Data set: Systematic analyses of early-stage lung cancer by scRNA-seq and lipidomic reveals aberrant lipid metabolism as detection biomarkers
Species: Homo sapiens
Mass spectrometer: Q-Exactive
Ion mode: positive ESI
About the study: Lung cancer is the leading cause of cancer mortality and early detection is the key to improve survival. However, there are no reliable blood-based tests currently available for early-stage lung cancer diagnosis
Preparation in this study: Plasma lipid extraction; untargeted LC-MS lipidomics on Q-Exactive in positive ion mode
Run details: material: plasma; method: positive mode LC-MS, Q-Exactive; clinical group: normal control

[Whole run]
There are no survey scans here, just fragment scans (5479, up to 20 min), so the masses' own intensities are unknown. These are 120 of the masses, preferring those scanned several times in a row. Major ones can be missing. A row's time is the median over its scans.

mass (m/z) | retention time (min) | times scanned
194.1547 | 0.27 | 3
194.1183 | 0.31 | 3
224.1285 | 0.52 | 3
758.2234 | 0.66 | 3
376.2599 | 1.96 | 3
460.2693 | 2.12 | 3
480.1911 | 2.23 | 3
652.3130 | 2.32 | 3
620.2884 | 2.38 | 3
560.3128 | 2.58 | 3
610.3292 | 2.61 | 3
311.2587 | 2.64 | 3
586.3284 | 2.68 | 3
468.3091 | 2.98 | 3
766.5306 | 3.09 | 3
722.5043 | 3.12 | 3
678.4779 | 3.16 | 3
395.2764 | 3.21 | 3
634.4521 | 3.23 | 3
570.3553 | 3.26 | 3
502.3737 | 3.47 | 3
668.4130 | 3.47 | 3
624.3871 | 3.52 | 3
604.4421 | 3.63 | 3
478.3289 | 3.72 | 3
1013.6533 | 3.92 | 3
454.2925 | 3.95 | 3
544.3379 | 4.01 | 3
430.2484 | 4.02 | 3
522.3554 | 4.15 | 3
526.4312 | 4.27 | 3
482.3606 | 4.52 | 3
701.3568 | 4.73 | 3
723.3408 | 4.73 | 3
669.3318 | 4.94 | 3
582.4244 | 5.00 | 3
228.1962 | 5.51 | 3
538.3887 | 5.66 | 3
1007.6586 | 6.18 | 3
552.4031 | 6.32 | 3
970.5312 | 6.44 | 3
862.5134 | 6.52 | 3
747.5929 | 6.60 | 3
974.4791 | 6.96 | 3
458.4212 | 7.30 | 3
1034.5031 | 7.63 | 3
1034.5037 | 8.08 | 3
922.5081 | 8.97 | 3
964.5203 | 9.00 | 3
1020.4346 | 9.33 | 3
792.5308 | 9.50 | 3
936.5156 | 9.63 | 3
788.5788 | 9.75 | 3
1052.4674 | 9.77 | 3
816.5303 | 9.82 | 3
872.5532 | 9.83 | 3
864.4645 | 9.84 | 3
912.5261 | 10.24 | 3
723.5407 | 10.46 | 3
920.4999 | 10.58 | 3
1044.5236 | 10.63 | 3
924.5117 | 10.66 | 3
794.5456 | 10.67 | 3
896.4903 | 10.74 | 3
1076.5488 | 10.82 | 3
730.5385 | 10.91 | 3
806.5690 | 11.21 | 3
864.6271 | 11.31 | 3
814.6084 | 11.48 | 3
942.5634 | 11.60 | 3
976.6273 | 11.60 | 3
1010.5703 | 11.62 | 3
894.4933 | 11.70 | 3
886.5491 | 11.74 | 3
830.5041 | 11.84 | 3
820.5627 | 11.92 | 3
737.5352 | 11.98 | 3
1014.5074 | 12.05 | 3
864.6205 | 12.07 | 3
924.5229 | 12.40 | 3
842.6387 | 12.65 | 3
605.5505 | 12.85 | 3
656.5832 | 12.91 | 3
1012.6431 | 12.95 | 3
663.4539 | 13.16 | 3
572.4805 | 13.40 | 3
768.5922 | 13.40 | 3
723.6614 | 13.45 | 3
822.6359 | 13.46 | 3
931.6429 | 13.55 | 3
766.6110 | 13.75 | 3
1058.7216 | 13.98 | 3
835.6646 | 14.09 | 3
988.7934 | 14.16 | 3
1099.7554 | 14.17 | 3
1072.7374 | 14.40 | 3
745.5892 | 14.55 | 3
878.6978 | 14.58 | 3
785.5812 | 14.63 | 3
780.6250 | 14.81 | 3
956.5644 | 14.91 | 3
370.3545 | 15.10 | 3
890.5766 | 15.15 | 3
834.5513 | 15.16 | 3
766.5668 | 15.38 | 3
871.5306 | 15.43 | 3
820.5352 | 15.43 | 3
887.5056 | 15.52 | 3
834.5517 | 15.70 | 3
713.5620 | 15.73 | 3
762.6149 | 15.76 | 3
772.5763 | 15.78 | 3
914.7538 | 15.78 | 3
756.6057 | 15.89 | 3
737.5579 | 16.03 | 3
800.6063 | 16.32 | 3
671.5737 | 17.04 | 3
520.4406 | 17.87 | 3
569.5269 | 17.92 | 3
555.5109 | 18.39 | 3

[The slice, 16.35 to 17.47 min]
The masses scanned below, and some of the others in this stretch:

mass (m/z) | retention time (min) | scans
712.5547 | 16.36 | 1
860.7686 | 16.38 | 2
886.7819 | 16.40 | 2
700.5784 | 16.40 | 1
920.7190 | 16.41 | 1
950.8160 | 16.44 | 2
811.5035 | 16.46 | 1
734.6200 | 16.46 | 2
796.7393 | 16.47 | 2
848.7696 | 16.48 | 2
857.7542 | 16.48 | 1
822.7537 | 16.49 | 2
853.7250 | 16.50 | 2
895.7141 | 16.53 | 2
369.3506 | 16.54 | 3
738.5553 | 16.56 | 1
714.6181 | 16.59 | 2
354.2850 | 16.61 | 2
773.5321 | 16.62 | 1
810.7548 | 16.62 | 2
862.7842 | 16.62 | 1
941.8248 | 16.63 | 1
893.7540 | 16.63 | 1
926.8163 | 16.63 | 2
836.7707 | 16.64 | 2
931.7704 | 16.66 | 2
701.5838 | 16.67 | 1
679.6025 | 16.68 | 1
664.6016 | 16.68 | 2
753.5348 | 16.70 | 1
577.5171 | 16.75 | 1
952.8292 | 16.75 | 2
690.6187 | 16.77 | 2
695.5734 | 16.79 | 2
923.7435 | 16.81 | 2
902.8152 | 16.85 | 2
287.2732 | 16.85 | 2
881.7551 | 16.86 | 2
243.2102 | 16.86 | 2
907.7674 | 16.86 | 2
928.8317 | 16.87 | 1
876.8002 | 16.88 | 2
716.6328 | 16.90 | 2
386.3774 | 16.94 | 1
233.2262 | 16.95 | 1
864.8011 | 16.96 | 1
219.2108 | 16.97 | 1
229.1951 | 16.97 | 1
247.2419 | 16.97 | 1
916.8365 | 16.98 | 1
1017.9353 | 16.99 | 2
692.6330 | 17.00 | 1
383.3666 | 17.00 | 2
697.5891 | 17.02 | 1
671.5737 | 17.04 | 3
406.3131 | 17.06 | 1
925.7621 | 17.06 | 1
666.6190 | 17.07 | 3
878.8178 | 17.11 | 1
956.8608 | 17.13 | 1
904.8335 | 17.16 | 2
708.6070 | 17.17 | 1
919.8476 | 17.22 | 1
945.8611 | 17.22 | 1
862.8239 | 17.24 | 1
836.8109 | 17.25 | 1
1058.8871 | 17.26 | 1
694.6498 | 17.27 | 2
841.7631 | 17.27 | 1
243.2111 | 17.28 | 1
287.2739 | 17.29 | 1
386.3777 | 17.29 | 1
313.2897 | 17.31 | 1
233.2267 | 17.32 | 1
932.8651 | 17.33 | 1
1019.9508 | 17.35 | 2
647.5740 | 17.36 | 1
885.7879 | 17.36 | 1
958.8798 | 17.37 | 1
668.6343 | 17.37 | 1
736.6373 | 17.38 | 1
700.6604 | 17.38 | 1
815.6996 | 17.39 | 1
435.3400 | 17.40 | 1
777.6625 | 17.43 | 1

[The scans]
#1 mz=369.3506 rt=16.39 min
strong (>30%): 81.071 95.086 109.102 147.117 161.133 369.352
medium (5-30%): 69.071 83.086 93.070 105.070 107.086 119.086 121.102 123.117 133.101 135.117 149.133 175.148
Composition C27H45+; not identified further. Likely class: Steroids and steroid derivatives.
Assigned peaks: 69.071: C5H9+; 81.071: C6H9+; 83.086: C6H11+; 93.070: C7H9+; 95.086: C7H11+; 105.070: C8H9+; 107.086: C8H11+; 109.102: C8H13+; 119.086: C9H11+; 121.102: C9H13+; 123.117: C9H15+; 133.101: C10H13+; 135.117: C10H15+; 147.117: C11H15+; 149.133: C11H17+; 161.133: C12H17+; 175.148: C13H19+; 369.352: precursor

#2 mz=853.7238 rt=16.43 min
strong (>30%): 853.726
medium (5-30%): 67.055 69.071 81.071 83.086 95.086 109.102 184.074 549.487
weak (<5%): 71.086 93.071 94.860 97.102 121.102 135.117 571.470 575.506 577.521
By mass alone: 135.117 C10H15+, 121.102 C9H13+, 109.102 C8H13+, 97.102 C7H13+, 95.086 C7H11+, 93.071 C7H9+, 83.086 C6H11+, 81.071 C6H9+, 71.086 C5H11+, 69.071 C5H9+, 67.055 C5H7+. No formula scored well. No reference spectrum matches.

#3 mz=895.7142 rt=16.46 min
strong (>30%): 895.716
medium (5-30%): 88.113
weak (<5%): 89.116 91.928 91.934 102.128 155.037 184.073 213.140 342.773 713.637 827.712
By mass alone: 102.128 C6H16N+, 88.113 C5H14N+. No formula scored well. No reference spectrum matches.

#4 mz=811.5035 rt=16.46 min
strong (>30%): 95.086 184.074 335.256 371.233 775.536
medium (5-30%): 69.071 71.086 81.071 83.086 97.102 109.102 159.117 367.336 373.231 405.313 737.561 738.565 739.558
By mass alone: 159.117 C12H15+, 109.102 C8H13+, 97.102 C7H13+, 95.086 C7H11+, 83.086 C6H11+, 81.071 C6H9+, 71.086 C5H11+, 69.071 C5H9+. No formula scored well. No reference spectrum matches.

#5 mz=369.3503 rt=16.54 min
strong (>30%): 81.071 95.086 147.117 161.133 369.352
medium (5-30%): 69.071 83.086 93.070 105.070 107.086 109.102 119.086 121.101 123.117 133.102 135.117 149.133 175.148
Composition C27H45+; not identified further. Likely class: Steroids and steroid derivatives. May be an in-source fragment.
Assigned peaks: 69.071: C5H9+; 81.071: C6H9+; 83.086: C6H11+; 93.070: C7H9+; 95.086: C7H11+; 105.070: C8H9+; 107.086: C8H11+; 109.102: C8H13+; 119.086: C9H11+; 121.101: C9H13+; 123.117: C9H15+; 133.102: C10H13+; 135.117: C10H15+; 147.117: C11H15+; 149.133: C11H17+; 161.133: C12H17+; 175.148: C13H19+; 369.352: precursor

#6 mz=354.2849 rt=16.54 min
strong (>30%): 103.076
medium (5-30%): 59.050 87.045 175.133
Ion C17H40NO6+, likely [M+NH4]+ of C17H36O6; structure open. Likely class: Organooxygen compounds.
Assigned peaks: 59.050: C3H7O+; 87.045: C4H7O2+; 103.076: C5H11O2+; 175.133: C9H19O3+
Ranked candidates for C17H36O6 [M+NH4]+: CCCCOCCOCCOCOCCOCCOCCCC, p=42%; something else, p=58%

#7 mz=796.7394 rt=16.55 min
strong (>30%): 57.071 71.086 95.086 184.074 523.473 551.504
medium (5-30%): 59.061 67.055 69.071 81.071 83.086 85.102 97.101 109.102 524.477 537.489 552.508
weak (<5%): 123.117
[M+NH4]+ of TG 46:0, C49H94O6 (rule-based lipid annotation).
Assigned peaks: 57.071: C4H9+; 67.055: C5H7+; 69.071: C5H9+; 71.086: C5H11+; 81.071: C6H9+; 83.086: C6H11+; 85.102: C6H13+; 95.086: C7H11+; 97.101: C7H13+; 109.102: C8H13+; 123.117: C9H15+; 523.473: C33H63O4+; 537.489: C34H65O4+; 551.504: C35H67O4+

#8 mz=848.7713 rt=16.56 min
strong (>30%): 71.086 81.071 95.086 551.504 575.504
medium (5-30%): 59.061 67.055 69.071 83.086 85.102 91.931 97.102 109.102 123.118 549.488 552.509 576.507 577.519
triacylglycerol; TG 50:2; C53H98O6; [M+NH4]+.
Assigned peaks: 67.055: C5H7+; 69.071: C5H9+; 71.086: C5H11+; 81.071: C6H9+; 83.086: C6H11+; 85.102: C6H13+; 95.086: C7H11+; 97.102: C7H13+; 109.102: C8H13+; 123.118: C9H15+; 549.488: C35H65O4+; 551.504: C35H67O4+; 575.504: C37H67O4+; 577.519: C37H69O4+

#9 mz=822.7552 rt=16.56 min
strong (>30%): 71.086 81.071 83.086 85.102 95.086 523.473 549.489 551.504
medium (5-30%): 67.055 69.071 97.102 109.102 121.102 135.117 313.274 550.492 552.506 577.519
Lipid: TG 48:1 (C51H96O6, [M+NH4]+). Sum composition; the individual chains are not resolved.
Assigned peaks: 67.055: C5H7+; 69.071: C5H9+; 71.086: C5H11+; 81.071: C6H9+; 83.086: C6H11+; 85.102: C6H13+; 95.086: C7H11+; 97.102: C7H13+; 109.102: C8H13+; 121.102: C9H13+; 135.117: C10H15+; 313.274: C19H37O3+; 523.473: C33H63O4+; 549.489: C35H65O4+; 551.504: C35H67O4+; 577.519: C37H69O4+

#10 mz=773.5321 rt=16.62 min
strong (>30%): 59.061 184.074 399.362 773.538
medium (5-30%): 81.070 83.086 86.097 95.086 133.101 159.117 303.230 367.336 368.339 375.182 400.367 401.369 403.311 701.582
By mass alone: 133.101 C10H13+, 95.086 C7H11+, 86.097 C5H12N+, 83.086 C6H11+, 81.070 C6H9+, 59.061 C2H7N2+. No formula scored well. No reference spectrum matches.

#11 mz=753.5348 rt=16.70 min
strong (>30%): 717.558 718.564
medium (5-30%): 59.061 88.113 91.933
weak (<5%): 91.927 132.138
Neutral losses: HCl to 717.558. By mass alone: 88.113 C5H14N+, 59.061 C2H7N2+. No formula scored well. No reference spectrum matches.

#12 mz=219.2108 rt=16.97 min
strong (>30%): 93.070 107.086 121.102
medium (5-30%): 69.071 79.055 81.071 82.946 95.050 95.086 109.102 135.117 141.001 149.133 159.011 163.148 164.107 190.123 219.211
Composition C16H27+; not identified further.
Assigned peaks: 69.071: C5H9+; 79.055: C6H7+; 81.071: C6H9+; 93.070: C7H9+; 95.086: C7H11+; 107.086: C8H11+; 109.102: C8H13+; 121.102: C9H13+ (loss of C7H14); 135.117: C10H15+ (loss of C6H12); 149.133: C11H17+ (loss of C5H10); 163.148: C12H19+ (loss of C4H8); 219.211: precursor

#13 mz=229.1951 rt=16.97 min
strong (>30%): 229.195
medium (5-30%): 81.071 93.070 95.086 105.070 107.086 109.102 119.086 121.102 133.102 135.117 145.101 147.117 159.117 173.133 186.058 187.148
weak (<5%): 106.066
Composition C17H25+; not identified further.
Assigned peaks: 81.071: C6H9+; 93.070: C7H9+; 95.086: C7H11+; 105.070: C8H9+; 107.086: C8H11+; 109.102: C8H13+; 119.086: C9H11+; 121.102: C9H13+; 133.102: C10H13+ (loss of C7H12); 135.117: C10H15+ (loss of C7H10); 145.101: C11H13+ (loss of C6H12); 147.117: C11H15+ (loss of C6H10); 159.117: C12H15+ (loss of C5H10); 173.133: C13H17+ (loss of C4H8); 187.148: C14H19+ (loss of C3H6); 229.195: precursor

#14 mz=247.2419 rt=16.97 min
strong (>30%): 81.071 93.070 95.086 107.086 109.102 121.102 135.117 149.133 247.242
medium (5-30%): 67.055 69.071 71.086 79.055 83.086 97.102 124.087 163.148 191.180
Composition C18H31+; not identified further.
Assigned peaks: 67.055: C5H7+; 69.071: C5H9+; 71.086: C5H11+; 79.055: C6H7+; 81.071: C6H9+; 83.086: C6H11+; 93.070: C7H9+; 95.086: C7H11+; 97.102: C7H13+; 107.086: C8H11+; 109.102: C8H13+; 121.102: C9H13+; 135.117: C10H15+; 149.133: C11H17+ (loss of C7H14); 163.148: C12H19+ (loss of C6H12); 191.180: C14H23+ (loss of C4H8); 247.242: precursor

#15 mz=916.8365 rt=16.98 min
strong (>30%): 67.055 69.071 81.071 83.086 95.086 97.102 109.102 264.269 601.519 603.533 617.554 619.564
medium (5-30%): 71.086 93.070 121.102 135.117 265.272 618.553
Composition C58H110NO6+; not identified further. Likely class: Glycerolipids.
Assigned peaks: 67.055: C5H7+; 69.071: C5H9+; 71.086: C5H11+; 81.071: C6H9+; 83.086: C6H11+; 93.070: C7H9+; 95.086: C7H11+; 97.102: C7H13+; 109.102: C8H13+; 121.102: C9H13+; 135.117: C10H15+; 264.269: C18H34N+; 601.519: C39H69O4+; 617.554: C40H73O4+; 618.553: C39H72NO4+

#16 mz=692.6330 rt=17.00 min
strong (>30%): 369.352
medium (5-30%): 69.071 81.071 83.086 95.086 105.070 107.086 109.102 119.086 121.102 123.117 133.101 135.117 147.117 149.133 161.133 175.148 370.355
[M+NH4]+ of CE 20:3, C47H78O2 (rule-based lipid annotation).
Assigned peaks: 69.071: C5H9+; 81.071: C6H9+; 83.086: C6H11+; 95.086: C7H11+; 105.070: C8H9+; 107.086: C8H11+; 109.102: C8H13+; 119.086: C9H11+; 121.102: C9H13+; 123.117: C9H15+; 133.101: C10H13+; 135.117: C10H15+; 147.117: C11H15+; 149.133: C11H17+; 161.133: C12H17+; 175.148: C13H19+; 369.352: C27H45+

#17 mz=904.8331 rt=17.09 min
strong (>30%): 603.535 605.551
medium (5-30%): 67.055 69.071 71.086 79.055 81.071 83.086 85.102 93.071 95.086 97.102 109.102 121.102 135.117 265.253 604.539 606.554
[M+NH4]+ of TG 54:2, C57H106O6 (rule-based lipid annotation). Only the total of carbons and double bonds is known.
Assigned peaks: 67.055: C5H7+; 69.071: C5H9+; 71.086: C5H11+; 79.055: C6H7+; 81.071: C6H9+; 83.086: C6H11+; 85.102: C6H13+; 93.071: C7H9+; 95.086: C7H11+; 97.102: C7H13+; 109.102: C8H13+; 121.102: C9H13+; 135.117: C10H15+; 265.253: C18H33O+; 603.535: C39H71O4+; 605.551: C39H73O4+

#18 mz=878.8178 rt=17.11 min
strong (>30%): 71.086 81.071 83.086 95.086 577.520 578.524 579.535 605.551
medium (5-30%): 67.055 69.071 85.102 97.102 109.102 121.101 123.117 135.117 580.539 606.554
Level 3: TG 52:1 | C55H104O6 | [M+NH4]+.
Assigned peaks: 67.055: C5H7+; 69.071: C5H9+; 71.086: C5H11+; 81.071: C6H9+; 83.086: C6H11+; 85.102: C6H13+; 95.086: C7H11+; 97.102: C7H13+; 109.102: C8H13+; 121.101: C9H13+; 123.117: C9H15+; 135.117: C10H15+; 577.520: C37H69O4+; 579.535: C37H71O4+; 605.551: C39H73O4+

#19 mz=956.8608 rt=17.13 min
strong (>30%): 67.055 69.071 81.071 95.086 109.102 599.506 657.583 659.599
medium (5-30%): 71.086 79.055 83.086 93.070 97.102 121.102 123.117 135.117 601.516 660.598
Composition C61H114NO6+; not identified further. Likely class: Glycerolipids.
Assigned peaks: 67.055: C5H7+; 69.071: C5H9+; 71.086: C5H11+; 79.055: C6H7+; 81.071: C6H9+; 83.086: C6H11+; 93.070: C7H9+; 95.086: C7H11+; 97.102: C7H13+; 109.102: C8H13+; 121.102: C9H13+; 123.117: C9H15+; 135.117: C10H15+; 599.506: C39H67O4+; 657.583: C43H77O4+; 659.599: C43H79O4+; 660.598: C42H78NO4+

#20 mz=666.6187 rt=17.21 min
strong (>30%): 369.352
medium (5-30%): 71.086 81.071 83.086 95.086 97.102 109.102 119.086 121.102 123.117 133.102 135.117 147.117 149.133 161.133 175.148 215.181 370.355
cholesteryl ester; CE 18:2; C45H76O2; [M+NH4]+.
Assigned peaks: 71.086: C5H11+; 81.071: C6H9+; 83.086: C6H11+; 95.086: C7H11+; 97.102: C7H13+; 109.102: C8H13+; 119.086: C9H11+; 121.102: C9H13+; 123.117: C9H15+; 133.102: C10H13+; 135.117: C10H15+; 147.117: C11H15+; 149.133: C11H17+; 161.133: C12H17+; 175.148: C13H19+; 215.181: C16H23+; 369.352: C27H45+

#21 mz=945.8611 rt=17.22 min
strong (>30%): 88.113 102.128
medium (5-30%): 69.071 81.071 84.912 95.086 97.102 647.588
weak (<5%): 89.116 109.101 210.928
Composition C59H113N2O6+; not identified further. This ion alone may not settle the call.
Assigned peaks: 69.071: C5H9+; 81.071: C6H9+; 88.113: C5H14N+; 95.086: C7H11+; 97.102: C7H13+; 102.128: C6H16N+; 109.101: C8H13+

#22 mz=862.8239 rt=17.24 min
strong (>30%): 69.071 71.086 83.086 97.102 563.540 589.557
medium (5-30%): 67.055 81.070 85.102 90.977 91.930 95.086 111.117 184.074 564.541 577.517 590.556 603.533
Composition C55H108NO5+; not identified further. Likely class: Glycerolipids.
Assigned peaks: 67.055: C5H7+; 69.071: C5H9+; 71.086: C5H11+; 81.070: C6H9+; 83.086: C6H11+; 85.102: C6H13+; 95.086: C7H11+; 97.102: C7H13+; 111.117: C8H15+; 563.540: C37H71O3+; 589.557: C39H73O3+; 590.556: C38H72NO3+

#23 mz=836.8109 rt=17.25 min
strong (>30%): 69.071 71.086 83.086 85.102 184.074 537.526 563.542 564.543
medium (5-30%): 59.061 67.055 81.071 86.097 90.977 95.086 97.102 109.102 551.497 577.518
Level 4: C53H106NO5+.
Assigned peaks: 67.055: C5H7+; 69.071: C5H9+; 71.086: C5H11+; 81.071: C6H9+; 83.086: C6H11+; 85.102: C6H13+; 86.097: C5H12N+; 95.086: C7H11+; 97.102: C7H13+; 109.102: C8H13+; 537.526: C35H69O3+; 563.542: C37H71O3+

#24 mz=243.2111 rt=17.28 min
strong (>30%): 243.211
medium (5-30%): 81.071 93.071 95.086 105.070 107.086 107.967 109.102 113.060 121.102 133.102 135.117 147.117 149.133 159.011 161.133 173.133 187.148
Composition C18H27+; not identified further.
Assigned peaks: 81.071: C6H9+; 93.071: C7H9+; 95.086: C7H11+; 105.070: C8H9+; 107.086: C8H11+; 109.102: C8H13+; 121.102: C9H13+; 133.102: C10H13+; 135.117: C10H15+; 147.117: C11H15+ (loss of C7H12); 149.133: C11H17+ (loss of C7H10); 161.133: C12H17+ (loss of C6H10); 173.133: C13H17+ (loss of C5H10); 187.148: C14H19+ (loss of C4H8); 243.211: precursor

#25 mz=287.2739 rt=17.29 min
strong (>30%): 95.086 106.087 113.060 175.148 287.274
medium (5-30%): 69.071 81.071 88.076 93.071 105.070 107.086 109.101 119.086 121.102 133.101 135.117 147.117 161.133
Composition C21H35+; not identified further.
Assigned peaks: 69.071: C5H9+; 81.071: C6H9+; 93.071: C7H9+; 95.086: C7H11+; 105.070: C8H9+; 107.086: C8H11+; 109.101: C8H13+; 119.086: C9H11+; 121.102: C9H13+; 133.101: C10H13+; 135.117: C10H15+; 147.117: C11H15+; 161.133: C12H17+; 175.148: C13H19+; 287.274: precursor

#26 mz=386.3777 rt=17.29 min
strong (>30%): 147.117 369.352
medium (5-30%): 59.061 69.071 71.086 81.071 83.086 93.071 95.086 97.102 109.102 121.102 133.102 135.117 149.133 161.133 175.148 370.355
Composition C27H48N+; not identified further. Likely class: Steroids and steroid derivatives.
Assigned peaks: 69.071: C5H9+; 71.086: C5H11+; 81.071: C6H9+; 83.086: C6H11+; 93.071: C7H9+; 95.086: C7H11+; 97.102: C7H13+; 109.102: C8H13+; 121.102: C9H13+; 133.102: C10H13+; 135.117: C10H15+; 147.117: C11H15+; 149.133: C11H17+; 161.133: C12H17+; 175.148: C13H19+; 369.352: C27H45+ (loss of NH3)

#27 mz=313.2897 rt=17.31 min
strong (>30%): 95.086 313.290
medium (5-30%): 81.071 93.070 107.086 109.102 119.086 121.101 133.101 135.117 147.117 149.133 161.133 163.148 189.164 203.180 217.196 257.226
Composition C23H37+; not identified further.
Assigned peaks: 81.071: C6H9+; 93.070: C7H9+; 95.086: C7H11+; 107.086: C8H11+; 109.102: C8H13+; 119.086: C9H11+; 121.101: C9H13+; 133.101: C10H13+; 135.117: C10H15+; 147.117: C11H15+; 149.133: C11H17+; 161.133: C12H17+; 163.148: C12H19+; 189.164: C14H21+; 203.180: C15H23+; 217.196: C16H25+ (loss of C7H12); 313.290: precursor

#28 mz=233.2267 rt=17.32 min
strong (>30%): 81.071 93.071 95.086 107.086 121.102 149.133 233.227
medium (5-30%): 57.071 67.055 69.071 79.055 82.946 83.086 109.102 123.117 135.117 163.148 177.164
Composition C17H29+; not identified further.
Assigned peaks: 57.071: C4H9+; 67.055: C5H7+; 69.071: C5H9+; 79.055: C6H7+; 81.071: C6H9+; 83.086: C6H11+; 93.071: C7H9+; 95.086: C7H11+; 107.086: C8H11+; 109.102: C8H13+; 121.102: C9H13+; 123.117: C9H15+; 135.117: C10H15+ (loss of C7H14); 149.133: C11H17+ (loss of C6H12); 163.148: C12H19+ (loss of C5H10); 177.164: C13H21+ (loss of C4H8); 233.227: precursor
Ranked candidates for C17H30O [M+H-H2O]+: heptadeca-7,9,12-trien-6-ol, CCCCC=CCC=CC=CC(O)CCCCC, p=11%; C=CCCCCCC(O)C=CC=CCCCCC (in silico), p=4%; something else, p=85%

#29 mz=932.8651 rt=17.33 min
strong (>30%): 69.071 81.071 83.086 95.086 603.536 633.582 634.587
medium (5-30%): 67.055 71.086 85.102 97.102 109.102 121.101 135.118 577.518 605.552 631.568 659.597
Composition C59H114NO6+; not identified further. Likely class: Glycerolipids.
Assigned peaks: 67.055: C5H7+; 69.071: C5H9+; 71.086: C5H11+; 81.071: C6H9+; 83.086: C6H11+; 85.102: C6H13+; 95.086: C7H11+; 97.102: C7H13+; 109.102: C8H13+; 121.101: C9H13+; 135.118: C10H15+; 603.536: C39H71O4+; 605.552: C39H73O4+; 631.568: C41H75O4+; 633.582: C41H77O4+; 659.597: C43H79O4+

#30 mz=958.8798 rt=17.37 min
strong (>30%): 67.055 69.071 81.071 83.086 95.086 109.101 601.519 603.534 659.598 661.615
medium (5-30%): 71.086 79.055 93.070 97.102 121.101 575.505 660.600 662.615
Composition C61H116NO6+; not identified further. Likely class: Glycerolipids.
Assigned peaks: 67.055: C5H7+; 69.071: C5H9+; 71.086: C5H11+; 79.055: C6H7+; 81.071: C6H9+; 83.086: C6H11+; 93.070: C7H9+; 95.086: C7H11+; 97.102: C7H13+; 109.101: C8H13+; 121.101: C9H13+; 575.505: C37H67O4+; 601.519: C39H69O4+; 603.534: C39H71O4+; 659.598: C43H79O4+; 661.615: C43H81O4+; 662.615: C42H80NO4+

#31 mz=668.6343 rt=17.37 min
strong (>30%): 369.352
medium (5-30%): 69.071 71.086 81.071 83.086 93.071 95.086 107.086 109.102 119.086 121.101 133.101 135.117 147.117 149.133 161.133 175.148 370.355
Lipid: CE 18:1 (C45H78O2, [M+NH4]+).
Assigned peaks: 69.071: C5H9+; 71.086: C5H11+; 81.071: C6H9+; 83.086: C6H11+; 93.071: C7H9+; 95.086: C7H11+; 107.086: C8H11+; 109.102: C8H13+; 119.086: C9H11+; 121.101: C9H13+; 133.101: C10H13+; 135.117: C10H15+; 147.117: C11H15+; 149.133: C11H17+; 161.133: C12H17+; 175.148: C13H19+; 369.352: C27H45+

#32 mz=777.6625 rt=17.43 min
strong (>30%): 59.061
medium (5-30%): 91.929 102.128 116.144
By mass alone: 116.144 C7H18N+, 102.128 C6H16N+, 59.061 C2H7N2+. No formula scored well. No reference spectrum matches.

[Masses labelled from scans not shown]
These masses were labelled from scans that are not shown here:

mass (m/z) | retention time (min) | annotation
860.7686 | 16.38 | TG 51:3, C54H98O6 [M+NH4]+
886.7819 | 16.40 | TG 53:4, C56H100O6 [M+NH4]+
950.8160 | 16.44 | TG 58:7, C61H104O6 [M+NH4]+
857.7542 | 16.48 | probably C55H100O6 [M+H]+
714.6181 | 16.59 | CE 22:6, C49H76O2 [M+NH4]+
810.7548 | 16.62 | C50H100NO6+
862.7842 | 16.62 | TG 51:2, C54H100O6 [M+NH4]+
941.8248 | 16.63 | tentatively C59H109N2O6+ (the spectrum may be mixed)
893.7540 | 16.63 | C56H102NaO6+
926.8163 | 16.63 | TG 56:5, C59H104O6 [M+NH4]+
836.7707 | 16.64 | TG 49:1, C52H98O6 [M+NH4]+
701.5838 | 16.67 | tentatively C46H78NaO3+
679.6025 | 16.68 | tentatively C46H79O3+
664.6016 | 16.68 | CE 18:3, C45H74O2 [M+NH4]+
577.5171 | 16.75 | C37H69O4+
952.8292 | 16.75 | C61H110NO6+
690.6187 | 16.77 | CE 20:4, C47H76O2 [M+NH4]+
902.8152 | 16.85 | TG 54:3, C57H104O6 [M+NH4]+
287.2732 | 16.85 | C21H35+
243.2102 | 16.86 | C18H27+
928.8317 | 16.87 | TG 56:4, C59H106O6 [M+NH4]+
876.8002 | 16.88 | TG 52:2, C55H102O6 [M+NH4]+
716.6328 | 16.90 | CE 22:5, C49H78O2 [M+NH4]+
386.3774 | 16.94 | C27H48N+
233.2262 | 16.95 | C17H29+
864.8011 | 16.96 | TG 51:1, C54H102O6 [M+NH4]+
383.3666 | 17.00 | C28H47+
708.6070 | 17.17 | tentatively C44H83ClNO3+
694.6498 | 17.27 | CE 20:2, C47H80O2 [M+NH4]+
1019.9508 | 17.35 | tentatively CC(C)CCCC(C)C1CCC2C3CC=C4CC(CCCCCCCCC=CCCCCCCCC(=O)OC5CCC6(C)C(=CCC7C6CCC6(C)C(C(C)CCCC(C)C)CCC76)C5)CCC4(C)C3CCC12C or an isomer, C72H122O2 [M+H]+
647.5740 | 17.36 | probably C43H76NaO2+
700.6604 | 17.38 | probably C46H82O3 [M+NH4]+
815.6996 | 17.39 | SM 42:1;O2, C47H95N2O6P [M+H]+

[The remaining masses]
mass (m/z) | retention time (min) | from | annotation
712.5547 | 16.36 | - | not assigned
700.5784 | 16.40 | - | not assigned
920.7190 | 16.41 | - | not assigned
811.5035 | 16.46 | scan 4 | not assigned
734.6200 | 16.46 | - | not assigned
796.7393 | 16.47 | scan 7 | TG 46:0, C49H94O6 [M+NH4]+
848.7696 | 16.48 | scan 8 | TG 50:2, C53H98O6 [M+NH4]+
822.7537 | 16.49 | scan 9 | TG 48:1, C51H96O6 [M+NH4]+
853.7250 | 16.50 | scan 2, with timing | probably [M+Na]+ of the molecule that gives 848.7696 (TG 50:2)
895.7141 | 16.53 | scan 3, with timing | probably [M+K]+ of the molecule that gives 857.7542 (C55H100O6)
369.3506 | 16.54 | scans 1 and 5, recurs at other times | C27H45+ (perhaps background, or a peak's tail)
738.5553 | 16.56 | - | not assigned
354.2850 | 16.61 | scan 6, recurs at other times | probably C17H36O6 [M+NH4]+ (perhaps background, or a peak's tail)
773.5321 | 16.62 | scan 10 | not assigned
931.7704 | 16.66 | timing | probably [M+Na]+ of the molecule that gives 926.8163 (TG 56:5)
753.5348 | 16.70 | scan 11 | not assigned
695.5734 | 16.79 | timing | probably [M+Na]+ of the molecule that gives 690.6187 (CE 20:4)
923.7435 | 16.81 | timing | probably [M+K]+ of the molecule that gives 902.8152 (TG 54:3)
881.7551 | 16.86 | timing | probably [M+Na]+ of the molecule that gives 876.8002 (TG 52:2)
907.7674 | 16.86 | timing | probably [M+Na]+ of the molecule that gives 902.8152 (TG 54:3)
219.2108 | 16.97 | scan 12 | C16H27+
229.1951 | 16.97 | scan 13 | C17H25+
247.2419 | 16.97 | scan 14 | C18H31+
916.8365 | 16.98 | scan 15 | C58H110NO6+
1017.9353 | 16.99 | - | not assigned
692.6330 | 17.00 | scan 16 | CE 20:3, C47H78O2 [M+NH4]+
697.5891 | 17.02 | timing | probably [M+Na]+ of the molecule that gives 692.6330 (CE 20:3)
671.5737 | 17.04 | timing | probably [M+Na]+ of the molecule that gives 666.6190 (CE 18:2)
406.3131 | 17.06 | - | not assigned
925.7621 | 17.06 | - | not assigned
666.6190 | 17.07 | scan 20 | CE 18:2, C45H76O2 [M+NH4]+
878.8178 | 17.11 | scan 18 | TG 52:1, C55H104O6 [M+NH4]+
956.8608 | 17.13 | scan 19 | C61H114NO6+
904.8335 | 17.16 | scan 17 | TG 54:2, C57H106O6 [M+NH4]+
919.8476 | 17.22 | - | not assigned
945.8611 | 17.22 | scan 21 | probably C59H113N2O6+
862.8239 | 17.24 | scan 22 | C55H108NO5+
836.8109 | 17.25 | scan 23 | C53H106NO5+
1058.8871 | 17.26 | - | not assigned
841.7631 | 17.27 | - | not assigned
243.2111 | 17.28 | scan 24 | C18H27+
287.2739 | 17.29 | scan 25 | C21H35+
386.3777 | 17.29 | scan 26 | C27H48N+
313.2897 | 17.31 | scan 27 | C23H37+
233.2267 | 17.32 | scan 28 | C17H29+
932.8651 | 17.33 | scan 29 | C59H114NO6+
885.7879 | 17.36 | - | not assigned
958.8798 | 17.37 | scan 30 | C61H116NO6+
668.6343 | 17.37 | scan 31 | CE 18:1, C45H78O2 [M+NH4]+
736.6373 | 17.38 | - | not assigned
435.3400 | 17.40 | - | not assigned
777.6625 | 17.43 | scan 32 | not assigned

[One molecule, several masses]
- At 16.48 min, 2 masses probably come from one molecule, TG 50:2 (C53H98O6): 848.7696 [M+NH4]+ and 853.7250 [M+Na]+.
- At 16.48 min, 2 masses probably come from one molecule, C55H100O6: 857.7542 [M+H]+ and 895.7141 [M+K]+.
- At 16.63 min, 2 masses probably come from one molecule, TG 56:5 (C59H104O6): 926.8163 [M+NH4]+ and 931.7704 [M+Na]+.
- At 16.77 min, 2 masses probably come from one molecule, CE 20:4 (C47H76O2): 690.6187 [M+NH4]+ and 695.5734 [M+Na]+.
- At 16.85 min, 3 masses probably come from one molecule, TG 54:3 (C57H104O6): 902.8152 [M+NH4]+, 907.7674 [M+Na]+ and 923.7435 [M+K]+.
- At 16.88 min, 2 masses probably come from one molecule, TG 52:2 (C55H102O6): 876.8002 [M+NH4]+ and 881.7551 [M+Na]+.
- At 17.00 min, 2 masses probably come from one molecule, CE 20:3 (C47H78O2): 692.6330 [M+NH4]+ and 697.5891 [M+Na]+.
- At 17.07 min, 2 masses probably come from one molecule, CE 18:2 (C45H76O2): 666.6190 [M+NH4]+ and 671.5737 [M+Na]+.